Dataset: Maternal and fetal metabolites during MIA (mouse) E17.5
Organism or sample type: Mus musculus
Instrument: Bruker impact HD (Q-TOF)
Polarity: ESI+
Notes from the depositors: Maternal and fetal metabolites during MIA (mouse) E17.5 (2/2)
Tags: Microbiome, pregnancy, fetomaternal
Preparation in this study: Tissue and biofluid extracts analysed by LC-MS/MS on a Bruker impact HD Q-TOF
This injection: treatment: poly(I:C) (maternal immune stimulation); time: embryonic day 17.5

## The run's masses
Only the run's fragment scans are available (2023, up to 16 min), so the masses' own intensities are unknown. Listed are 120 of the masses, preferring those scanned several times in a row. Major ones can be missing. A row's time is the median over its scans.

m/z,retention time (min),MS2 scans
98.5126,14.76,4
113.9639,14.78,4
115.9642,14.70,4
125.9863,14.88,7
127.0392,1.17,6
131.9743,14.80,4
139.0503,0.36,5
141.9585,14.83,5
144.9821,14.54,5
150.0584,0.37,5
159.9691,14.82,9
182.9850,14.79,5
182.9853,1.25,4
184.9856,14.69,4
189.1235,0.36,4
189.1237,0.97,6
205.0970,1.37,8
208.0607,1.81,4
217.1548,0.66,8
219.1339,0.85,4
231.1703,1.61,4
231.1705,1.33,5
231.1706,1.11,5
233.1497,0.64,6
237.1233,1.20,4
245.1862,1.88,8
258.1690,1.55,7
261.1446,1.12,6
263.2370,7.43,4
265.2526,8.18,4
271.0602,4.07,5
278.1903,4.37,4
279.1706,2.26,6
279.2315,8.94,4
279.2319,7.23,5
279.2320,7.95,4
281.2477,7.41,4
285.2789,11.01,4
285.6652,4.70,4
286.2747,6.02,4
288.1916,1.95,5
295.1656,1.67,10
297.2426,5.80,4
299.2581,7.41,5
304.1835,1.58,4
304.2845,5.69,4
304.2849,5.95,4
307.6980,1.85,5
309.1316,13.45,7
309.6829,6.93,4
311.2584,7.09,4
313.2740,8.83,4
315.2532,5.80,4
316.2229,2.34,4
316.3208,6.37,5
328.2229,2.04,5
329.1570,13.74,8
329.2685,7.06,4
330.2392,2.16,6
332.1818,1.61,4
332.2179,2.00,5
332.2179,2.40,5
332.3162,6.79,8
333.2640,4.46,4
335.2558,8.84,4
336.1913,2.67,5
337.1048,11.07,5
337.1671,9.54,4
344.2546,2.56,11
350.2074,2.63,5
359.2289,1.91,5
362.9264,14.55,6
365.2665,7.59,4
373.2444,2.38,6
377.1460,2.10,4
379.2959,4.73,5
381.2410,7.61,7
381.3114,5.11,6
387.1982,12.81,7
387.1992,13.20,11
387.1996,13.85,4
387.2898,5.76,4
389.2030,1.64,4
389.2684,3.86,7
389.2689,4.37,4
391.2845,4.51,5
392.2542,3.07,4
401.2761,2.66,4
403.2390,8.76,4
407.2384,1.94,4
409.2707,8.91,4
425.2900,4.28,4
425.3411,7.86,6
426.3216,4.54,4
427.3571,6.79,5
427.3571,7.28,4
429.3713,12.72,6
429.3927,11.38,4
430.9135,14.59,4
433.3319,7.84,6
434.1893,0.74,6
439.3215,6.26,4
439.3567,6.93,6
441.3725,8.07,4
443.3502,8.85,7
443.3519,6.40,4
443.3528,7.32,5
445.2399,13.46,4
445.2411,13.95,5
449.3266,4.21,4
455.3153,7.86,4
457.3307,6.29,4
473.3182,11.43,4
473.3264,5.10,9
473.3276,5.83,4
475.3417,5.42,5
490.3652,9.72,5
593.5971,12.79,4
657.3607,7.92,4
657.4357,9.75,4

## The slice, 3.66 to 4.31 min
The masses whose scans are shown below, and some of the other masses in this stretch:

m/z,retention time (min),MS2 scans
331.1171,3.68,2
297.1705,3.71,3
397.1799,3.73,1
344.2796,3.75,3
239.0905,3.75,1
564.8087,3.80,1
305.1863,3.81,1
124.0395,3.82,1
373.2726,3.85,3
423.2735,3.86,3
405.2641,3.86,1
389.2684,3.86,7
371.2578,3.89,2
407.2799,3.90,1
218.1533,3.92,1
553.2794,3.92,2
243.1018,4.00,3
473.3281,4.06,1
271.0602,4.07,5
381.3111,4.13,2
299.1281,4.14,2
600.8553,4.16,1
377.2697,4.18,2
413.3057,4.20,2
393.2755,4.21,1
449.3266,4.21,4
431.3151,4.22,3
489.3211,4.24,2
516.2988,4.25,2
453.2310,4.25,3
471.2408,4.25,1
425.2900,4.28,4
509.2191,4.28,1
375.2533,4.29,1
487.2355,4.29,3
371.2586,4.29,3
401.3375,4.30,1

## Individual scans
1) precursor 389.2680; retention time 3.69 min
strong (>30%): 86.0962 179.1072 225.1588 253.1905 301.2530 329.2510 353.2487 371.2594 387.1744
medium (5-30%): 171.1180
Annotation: Neutral losses: H2O to 371.2594, 2 H2O to 353.2487. By mass alone: 171.1180 C13H15+, 86.0962 C5H12N+. Formula: undetermined. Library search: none.

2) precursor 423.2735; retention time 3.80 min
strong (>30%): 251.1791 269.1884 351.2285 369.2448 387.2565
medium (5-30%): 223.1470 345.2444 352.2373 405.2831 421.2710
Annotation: Ion formula C24H39O6+; adduct and structure open.

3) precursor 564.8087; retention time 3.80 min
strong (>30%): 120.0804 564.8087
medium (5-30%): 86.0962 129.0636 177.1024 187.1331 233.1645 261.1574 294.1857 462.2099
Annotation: By mass alone: 86.0962 C5H12N+. Formula: undetermined. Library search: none.

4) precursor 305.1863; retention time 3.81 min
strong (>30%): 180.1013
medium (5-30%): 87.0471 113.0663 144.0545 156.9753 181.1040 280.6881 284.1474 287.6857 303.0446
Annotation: Tentative composition C17H25N2O3+.

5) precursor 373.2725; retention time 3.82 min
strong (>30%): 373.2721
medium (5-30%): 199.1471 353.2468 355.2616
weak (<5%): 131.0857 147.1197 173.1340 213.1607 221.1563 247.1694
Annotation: Ion formula C24H37O3+; adduct and structure open. Confidence 0.98. Likely class: Steroids and steroid derivatives.
Annotated peaks: 131.0857 C10H11+; 173.1340 C13H17+; 199.1471 C15H19+; 247.1694 C16H23O2+; 355.2616 C24H35O2+ (H2O lost); 373.2721 C24H37O3+ precursor

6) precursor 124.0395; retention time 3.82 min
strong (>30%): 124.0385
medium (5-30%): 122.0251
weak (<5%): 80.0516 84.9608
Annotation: Tentative composition C6H6NO2+.

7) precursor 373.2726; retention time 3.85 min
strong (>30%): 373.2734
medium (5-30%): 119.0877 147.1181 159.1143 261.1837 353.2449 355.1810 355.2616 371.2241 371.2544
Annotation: Tentative composition C24H37O3+.

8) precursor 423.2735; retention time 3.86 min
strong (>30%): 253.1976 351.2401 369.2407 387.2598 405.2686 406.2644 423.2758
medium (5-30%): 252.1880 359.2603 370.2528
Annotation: Ion formula C24H39O6+; adduct and structure open. Some main peaks are unassigned, so the spectrum may be mixed.

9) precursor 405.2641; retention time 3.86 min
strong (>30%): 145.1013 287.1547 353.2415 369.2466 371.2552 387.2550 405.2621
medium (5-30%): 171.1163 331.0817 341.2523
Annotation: C24H37O5+; most likely C24H36O5 as [M+H]+. No structure assigned. Some main peaks are unassigned, so the spectrum may be mixed.

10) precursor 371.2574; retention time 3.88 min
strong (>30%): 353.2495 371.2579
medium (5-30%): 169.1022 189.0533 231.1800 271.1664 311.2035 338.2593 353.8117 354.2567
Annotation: Ion formula C24H35O3+; adduct and structure open. Confidence 0.95.
Annotated peaks: 169.1022 C13H13+; 189.0533 C11H9O3+; 311.2035 C21H27O2+ (C3H8O lost); 353.2495 C24H33O2+ (H2O lost); 371.2579 C24H35O3+ precursor

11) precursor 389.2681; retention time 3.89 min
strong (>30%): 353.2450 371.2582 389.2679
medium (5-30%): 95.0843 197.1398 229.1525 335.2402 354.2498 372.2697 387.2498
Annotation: Tentative composition C24H37O4+. This scan alone may not settle the call. Confidence 0.88.
Ranked candidates for C24H36O4 [M+H]+: 0.16 3,12-Diketocholanic acid, CC(CCC(=O)O)C1CCC2C3CCC4CC(=O)CCC4(C)C3CC(=O)C12C; 0.03 3beta-Hydroxy-11-oxo-5beta-chol-8-en-24-oic Acid, CC(CCC(=O)O)C1CCC2C3=C(C(=O)CC21C)C1(C)CCC(O)CC1CC3; 0.81 not listed
Annotated peaks: 95.0843 C7H11+; 335.2402 C24H31O+ (3 H2O lost); 353.2450 C24H33O2+ (2 H2O lost); 371.2582 C24H35O3+ (H2O lost); 389.2679 C24H37O4+ precursor

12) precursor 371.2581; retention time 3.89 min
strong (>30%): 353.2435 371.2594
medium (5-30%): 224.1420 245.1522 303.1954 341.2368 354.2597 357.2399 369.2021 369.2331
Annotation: Tentative composition C24H35O3+.

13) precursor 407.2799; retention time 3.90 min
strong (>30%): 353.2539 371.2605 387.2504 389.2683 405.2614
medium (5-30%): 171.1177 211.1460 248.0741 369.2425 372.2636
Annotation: Ion formula C24H39O5+; adduct and structure open.

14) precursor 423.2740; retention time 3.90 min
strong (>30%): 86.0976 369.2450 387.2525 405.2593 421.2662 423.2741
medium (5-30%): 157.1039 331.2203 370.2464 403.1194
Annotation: Neutral losses: 2 H2O to 387.2525, 3 H2O to 369.2450. By mass alone: 86.0976 C5H12N+. Formula: undetermined. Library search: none.

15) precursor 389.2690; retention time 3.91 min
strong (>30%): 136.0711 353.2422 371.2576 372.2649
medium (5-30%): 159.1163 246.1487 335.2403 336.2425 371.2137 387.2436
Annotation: Tentative composition C24H37O4+. Some main peaks are unassigned, so the spectrum may be mixed.

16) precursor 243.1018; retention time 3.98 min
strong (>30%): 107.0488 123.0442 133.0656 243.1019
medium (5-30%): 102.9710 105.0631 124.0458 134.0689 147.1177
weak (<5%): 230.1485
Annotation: Tentative formulas, best first: C15H15O3+ 0.81. If C15H15O3+: fragment formulas: 133.0656 C9H9O+, 123.0442 C7H7O2+, 107.0488 C7H7O+. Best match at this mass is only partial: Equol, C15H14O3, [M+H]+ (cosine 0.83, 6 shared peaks).

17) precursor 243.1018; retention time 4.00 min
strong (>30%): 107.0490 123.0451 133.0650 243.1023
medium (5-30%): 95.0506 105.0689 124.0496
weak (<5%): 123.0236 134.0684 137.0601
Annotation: Neutral formula C15H14O3 ([M+H]+); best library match Equol, SMILES Oc1ccc(C2COc3cc(O)ccc3C2)cc1. Isomers are not excluded.
Annotated peaks: 105.0689 C8H9+; 107.0490 C7H7O+ hydroxybenzyl; 123.0451 C7H7O2+; 133.0650 C9H9O+; 137.0601 C8H9O2+; 243.1023 C15H15O3+ precursor

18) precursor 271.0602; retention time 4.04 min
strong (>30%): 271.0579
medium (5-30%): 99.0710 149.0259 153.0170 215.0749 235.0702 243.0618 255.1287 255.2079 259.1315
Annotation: Tentative composition C15H11O5+.

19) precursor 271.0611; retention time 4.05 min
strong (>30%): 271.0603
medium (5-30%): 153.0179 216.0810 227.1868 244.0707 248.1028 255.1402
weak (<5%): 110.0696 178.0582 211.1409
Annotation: Tentative composition C15H11O5+. This scan alone may not settle the call.

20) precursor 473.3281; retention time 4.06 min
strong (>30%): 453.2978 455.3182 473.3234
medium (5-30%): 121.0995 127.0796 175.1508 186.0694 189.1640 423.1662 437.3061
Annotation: Tentative composition C29H45O5+. Some main peaks are unassigned, so the spectrum may be mixed.

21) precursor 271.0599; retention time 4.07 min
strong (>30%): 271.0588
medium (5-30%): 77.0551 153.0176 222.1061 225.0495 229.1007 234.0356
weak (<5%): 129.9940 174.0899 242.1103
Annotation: Tentative composition C15H11O5+. This scan alone may not settle the call.

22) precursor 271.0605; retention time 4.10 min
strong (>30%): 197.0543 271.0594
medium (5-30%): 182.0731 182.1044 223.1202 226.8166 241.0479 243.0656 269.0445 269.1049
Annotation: Tentative composition C15H11O5+. This scan alone may not settle the call.

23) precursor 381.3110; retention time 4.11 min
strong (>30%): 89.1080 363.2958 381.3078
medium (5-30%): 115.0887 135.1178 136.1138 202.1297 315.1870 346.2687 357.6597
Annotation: By mass alone: 135.1178 C10H15+, 89.1080 C4H13N2+. Formula: undetermined. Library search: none.

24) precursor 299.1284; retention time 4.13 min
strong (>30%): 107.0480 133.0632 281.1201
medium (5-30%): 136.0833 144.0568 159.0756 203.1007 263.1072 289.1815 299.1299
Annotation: Ion formula C18H19O4+; adduct and structure open. Some main peaks are unassigned, so the spectrum may be mixed.

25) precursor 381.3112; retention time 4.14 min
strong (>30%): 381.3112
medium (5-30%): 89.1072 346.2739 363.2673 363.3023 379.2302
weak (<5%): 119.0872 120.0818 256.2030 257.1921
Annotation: Tentative composition C22H41N2O3+.

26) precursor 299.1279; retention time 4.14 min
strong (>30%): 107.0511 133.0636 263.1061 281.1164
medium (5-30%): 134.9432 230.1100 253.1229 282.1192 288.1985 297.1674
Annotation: [M+H]+ of C18H18O4; a weak lead is Enterolactone, O=C1OCC(Cc2cccc(O)c2)C1Cc1cccc(O)c1 or something close to it. Confidence 0.55. Likely class: Furanoid lignans.
Ranked candidates for C18H18O4 [M+H]+: 0.34 Enterolactone, O=C1OCC(Cc2cccc(O)c2)C1Cc1cccc(O)c1; 0.66 not listed
Annotated peaks: 133.0636 C9H9O+; 253.1229 C17H17O2+ (CH2O2 lost); 263.1061 C18H15O2+ (2 H2O lost); 281.1164 C18H17O3+ (H2O lost)

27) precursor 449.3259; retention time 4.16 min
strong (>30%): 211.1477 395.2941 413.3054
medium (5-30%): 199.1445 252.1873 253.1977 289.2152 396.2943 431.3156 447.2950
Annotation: Ion formula C27H45O5+; adduct and structure open. Confidence 0.97.
Annotated peaks: 211.1477 C16H19+; 289.2152 C19H29O2+; 395.2941 C27H39O2+ (3 H2O lost); 413.3054 C27H41O3+ (2 H2O lost); 431.3156 C27H43O4+ (H2O lost)

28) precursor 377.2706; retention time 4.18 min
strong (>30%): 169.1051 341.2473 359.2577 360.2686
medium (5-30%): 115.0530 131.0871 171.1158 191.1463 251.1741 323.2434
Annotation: Tentative composition C23H37O4+.

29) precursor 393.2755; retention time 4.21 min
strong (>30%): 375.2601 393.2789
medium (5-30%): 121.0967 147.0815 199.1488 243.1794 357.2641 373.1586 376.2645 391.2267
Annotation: By mass alone: 121.0967 C4H13N2O2+. Formula: undetermined. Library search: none.

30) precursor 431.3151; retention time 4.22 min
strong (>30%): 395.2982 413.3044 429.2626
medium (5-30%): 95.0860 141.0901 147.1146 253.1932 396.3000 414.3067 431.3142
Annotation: Ion formula C27H43O4+; adduct and structure open. Confidence 0.92. Likely class: Steroids and steroid derivatives.
Annotated peaks: 95.0860 C7H11+; 141.0901 C8H13O2+; 395.2982 C27H39O2+ (2 H2O lost); 413.3044 C27H41O3+ (H2O lost); 431.3142 C27H43O4+ precursor

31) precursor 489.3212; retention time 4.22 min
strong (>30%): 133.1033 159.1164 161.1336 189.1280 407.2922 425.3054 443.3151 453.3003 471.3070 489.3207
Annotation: Ion formula C29H45O6+; adduct and structure open. Confidence 1.00.
Ranked candidates for C29H44O6 [M+H]+: 0.12 CC1(C)CCC2(C(=O)O)CCC3=C(CCC4C3(C)CCC3C4(C)CC(O)C(O)C3(C)C(=O)O)C2C1; 0.88 not listed
Annotated peaks: 159.1164 C12H15+; 161.1336 C12H17+; 189.1280 C13H17O+; 407.2922 C28H39O2+; 425.3054 C28H41O3+ (CH2O2 + H2O lost); 443.3151 C28H43O4+ (CH2O2 lost); 453.3003 C29H41O4+ (2 H2O lost); 489.3207 C29H45O6+ precursor

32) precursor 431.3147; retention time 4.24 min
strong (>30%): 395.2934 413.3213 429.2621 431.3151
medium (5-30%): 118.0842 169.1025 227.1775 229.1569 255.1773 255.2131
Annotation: Ion formula C27H43O4+; adduct and structure open. This scan alone may not settle the call. Some main peaks are unassigned, so the spectrum may be mixed.

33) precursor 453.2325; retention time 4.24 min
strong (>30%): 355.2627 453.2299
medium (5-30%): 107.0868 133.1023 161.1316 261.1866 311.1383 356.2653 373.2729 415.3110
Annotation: By mass alone: 133.1023 C10H13+, 107.0868 C8H11+. Formula: undetermined. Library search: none.

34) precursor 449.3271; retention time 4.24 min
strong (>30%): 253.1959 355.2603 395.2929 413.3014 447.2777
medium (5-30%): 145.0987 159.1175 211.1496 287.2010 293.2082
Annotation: By mass alone: 159.1175 C12H15+. Formula: undetermined. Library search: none.

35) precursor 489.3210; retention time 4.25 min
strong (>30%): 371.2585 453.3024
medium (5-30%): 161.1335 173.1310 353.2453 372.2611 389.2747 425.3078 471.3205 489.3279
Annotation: Tentative composition C29H45O6+. Confidence 0.60.
Annotated peaks: 161.1335 C12H17+; 353.2453 C24H33O2+; 371.2585 C24H35O3+; 425.3078 C28H41O3+ (CH2O2 + H2O lost); 453.3024 C29H41O4+ (2 H2O lost)

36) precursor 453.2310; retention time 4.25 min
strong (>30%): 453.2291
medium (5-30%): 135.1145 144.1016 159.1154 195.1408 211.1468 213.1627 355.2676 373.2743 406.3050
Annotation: Tentative composition C24H37O6S+. This ion alone may not settle the call.

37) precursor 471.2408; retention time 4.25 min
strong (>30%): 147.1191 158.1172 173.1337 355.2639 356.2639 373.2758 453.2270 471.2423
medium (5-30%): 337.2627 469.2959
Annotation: Tentative composition C24H39O7S+.

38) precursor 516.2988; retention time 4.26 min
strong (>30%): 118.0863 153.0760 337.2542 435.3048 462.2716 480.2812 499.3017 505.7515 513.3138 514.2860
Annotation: Ion formula C26H46NO7S+; adduct and structure open. Confidence 0.91. Likely class: Steroids and steroid derivatives.
Annotated peaks: 118.0863 C5H12NO2+; 153.0760 C5H13O5+; 462.2716 C26H40NO4S+ (3 H2O lost); 480.2812 C26H42NO5S+ (2 H2O lost)

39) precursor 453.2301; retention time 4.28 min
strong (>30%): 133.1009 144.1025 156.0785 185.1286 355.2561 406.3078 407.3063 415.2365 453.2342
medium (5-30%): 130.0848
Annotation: Neutral losses: H3PO4 to 355.2561. Formula: undetermined. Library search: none.

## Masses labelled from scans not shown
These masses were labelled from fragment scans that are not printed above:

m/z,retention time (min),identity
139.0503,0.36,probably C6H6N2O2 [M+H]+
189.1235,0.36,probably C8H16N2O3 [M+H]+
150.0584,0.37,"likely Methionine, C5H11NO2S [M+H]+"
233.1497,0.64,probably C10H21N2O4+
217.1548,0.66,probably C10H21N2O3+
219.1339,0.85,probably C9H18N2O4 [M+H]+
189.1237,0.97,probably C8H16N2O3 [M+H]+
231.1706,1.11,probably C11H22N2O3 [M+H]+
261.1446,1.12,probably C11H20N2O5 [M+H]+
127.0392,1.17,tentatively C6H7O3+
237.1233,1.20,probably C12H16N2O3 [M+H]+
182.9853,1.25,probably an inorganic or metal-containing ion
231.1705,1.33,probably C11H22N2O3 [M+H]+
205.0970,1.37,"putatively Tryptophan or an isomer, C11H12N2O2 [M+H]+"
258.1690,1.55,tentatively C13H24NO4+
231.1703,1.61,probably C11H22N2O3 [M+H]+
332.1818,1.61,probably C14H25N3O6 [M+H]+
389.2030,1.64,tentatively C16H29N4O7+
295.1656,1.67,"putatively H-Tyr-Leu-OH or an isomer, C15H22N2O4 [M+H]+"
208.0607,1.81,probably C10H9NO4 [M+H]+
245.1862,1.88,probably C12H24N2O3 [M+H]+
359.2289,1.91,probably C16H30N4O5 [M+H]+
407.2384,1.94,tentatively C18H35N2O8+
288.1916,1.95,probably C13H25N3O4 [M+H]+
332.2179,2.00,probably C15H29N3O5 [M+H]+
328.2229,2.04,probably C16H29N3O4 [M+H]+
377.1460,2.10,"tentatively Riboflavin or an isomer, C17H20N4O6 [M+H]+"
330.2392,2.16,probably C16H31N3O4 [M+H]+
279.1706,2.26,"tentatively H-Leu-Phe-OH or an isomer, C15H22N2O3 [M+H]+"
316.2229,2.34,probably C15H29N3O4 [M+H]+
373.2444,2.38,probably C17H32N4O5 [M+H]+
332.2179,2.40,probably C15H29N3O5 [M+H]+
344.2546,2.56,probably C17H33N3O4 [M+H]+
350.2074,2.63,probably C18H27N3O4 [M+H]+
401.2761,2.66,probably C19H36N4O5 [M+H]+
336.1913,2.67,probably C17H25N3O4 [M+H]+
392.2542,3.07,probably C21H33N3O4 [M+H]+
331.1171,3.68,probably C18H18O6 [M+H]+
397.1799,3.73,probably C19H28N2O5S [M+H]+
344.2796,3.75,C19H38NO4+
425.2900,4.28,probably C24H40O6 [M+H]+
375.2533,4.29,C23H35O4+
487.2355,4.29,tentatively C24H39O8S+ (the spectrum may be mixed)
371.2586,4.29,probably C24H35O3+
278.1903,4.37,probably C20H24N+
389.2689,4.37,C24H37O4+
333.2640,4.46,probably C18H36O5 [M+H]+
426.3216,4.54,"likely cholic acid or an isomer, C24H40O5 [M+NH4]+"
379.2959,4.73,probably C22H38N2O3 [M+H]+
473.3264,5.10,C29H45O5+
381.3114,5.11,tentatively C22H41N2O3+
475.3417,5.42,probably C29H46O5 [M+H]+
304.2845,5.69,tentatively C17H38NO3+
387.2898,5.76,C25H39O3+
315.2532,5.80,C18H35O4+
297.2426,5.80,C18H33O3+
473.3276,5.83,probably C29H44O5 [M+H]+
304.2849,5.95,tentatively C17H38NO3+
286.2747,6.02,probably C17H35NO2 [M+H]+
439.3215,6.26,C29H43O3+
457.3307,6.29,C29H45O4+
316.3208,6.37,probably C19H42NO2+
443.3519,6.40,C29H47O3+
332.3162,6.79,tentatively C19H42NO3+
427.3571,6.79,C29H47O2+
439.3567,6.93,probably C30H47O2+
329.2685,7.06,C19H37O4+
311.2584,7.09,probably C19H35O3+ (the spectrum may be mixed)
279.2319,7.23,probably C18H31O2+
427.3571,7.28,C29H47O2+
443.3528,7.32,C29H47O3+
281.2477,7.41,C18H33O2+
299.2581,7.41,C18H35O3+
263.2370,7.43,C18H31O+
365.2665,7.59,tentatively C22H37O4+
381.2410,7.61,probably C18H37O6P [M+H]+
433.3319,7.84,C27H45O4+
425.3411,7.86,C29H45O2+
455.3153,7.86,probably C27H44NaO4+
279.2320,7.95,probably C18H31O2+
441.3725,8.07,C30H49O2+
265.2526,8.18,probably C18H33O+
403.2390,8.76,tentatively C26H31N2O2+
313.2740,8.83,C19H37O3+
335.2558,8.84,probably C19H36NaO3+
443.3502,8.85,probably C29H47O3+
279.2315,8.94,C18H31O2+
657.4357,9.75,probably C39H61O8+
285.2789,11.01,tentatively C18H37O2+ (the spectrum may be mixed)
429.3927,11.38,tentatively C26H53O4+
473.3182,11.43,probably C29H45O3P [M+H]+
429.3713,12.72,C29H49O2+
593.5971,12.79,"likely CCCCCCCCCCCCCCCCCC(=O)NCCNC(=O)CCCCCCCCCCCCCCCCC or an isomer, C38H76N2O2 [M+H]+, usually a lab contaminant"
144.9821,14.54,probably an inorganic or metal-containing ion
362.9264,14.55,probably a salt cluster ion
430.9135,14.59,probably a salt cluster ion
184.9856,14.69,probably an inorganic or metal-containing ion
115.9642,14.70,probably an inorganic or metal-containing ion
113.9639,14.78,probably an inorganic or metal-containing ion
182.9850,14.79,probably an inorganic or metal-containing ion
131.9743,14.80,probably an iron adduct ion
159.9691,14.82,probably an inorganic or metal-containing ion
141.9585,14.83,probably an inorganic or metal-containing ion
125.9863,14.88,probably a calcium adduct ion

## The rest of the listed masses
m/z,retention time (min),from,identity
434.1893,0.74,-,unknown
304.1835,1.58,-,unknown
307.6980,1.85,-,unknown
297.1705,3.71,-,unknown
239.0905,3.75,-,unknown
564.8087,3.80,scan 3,unknown
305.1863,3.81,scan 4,tentatively C17H25N2O3+
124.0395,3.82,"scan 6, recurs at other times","tentatively C6H6NO2+ (perhaps background, or a peak's tail)"
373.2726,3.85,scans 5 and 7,C24H37O3+
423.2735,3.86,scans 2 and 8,probably C24H39O6+
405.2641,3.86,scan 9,probably C24H36O5 [M+H]+ (the spectrum may be mixed)
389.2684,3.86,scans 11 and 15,tentatively C24H37O4+
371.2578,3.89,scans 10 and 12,C24H35O3+
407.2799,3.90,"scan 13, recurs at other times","probably C24H39O5+ (perhaps background, or a peak's tail)"
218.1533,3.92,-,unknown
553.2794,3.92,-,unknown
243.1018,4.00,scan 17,"putatively Equol, C15H14O3 [M+H]+"
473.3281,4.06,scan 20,tentatively C29H45O5+ (the spectrum may be mixed)
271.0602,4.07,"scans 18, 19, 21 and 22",tentatively C15H11O5+
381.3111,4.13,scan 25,tentatively C22H41N2O3+
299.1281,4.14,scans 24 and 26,"tentatively Enterolactone or an isomer, C18H18O4 [M+H]+"
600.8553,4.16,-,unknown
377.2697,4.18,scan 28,tentatively C23H37O4+
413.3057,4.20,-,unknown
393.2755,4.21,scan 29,unknown
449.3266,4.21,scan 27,C27H45O5+
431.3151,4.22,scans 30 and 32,C27H43O4+
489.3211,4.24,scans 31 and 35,C29H45O6+
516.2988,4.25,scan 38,C26H46NO7S+
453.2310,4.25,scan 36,tentatively C24H37O6S+
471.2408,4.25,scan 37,tentatively C24H39O7S+
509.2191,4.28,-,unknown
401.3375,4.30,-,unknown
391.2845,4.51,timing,probably [M+H-H2O]+ of the molecule that gives 426.3216 (likely cholic acid or an isomer)
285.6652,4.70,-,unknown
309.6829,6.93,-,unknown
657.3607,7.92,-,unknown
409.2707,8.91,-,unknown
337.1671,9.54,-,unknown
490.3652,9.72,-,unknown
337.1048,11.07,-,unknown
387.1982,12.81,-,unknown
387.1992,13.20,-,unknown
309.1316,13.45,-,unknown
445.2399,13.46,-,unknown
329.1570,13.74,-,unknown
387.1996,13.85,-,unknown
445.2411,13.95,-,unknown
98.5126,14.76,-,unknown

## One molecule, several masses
- At 4.54 min, 2 masses probably come from one molecule, likely cholic acid or an isomer (C24H40O5): 426.3216 [M+NH4]+ and 391.2845 [M+H-H2O]+.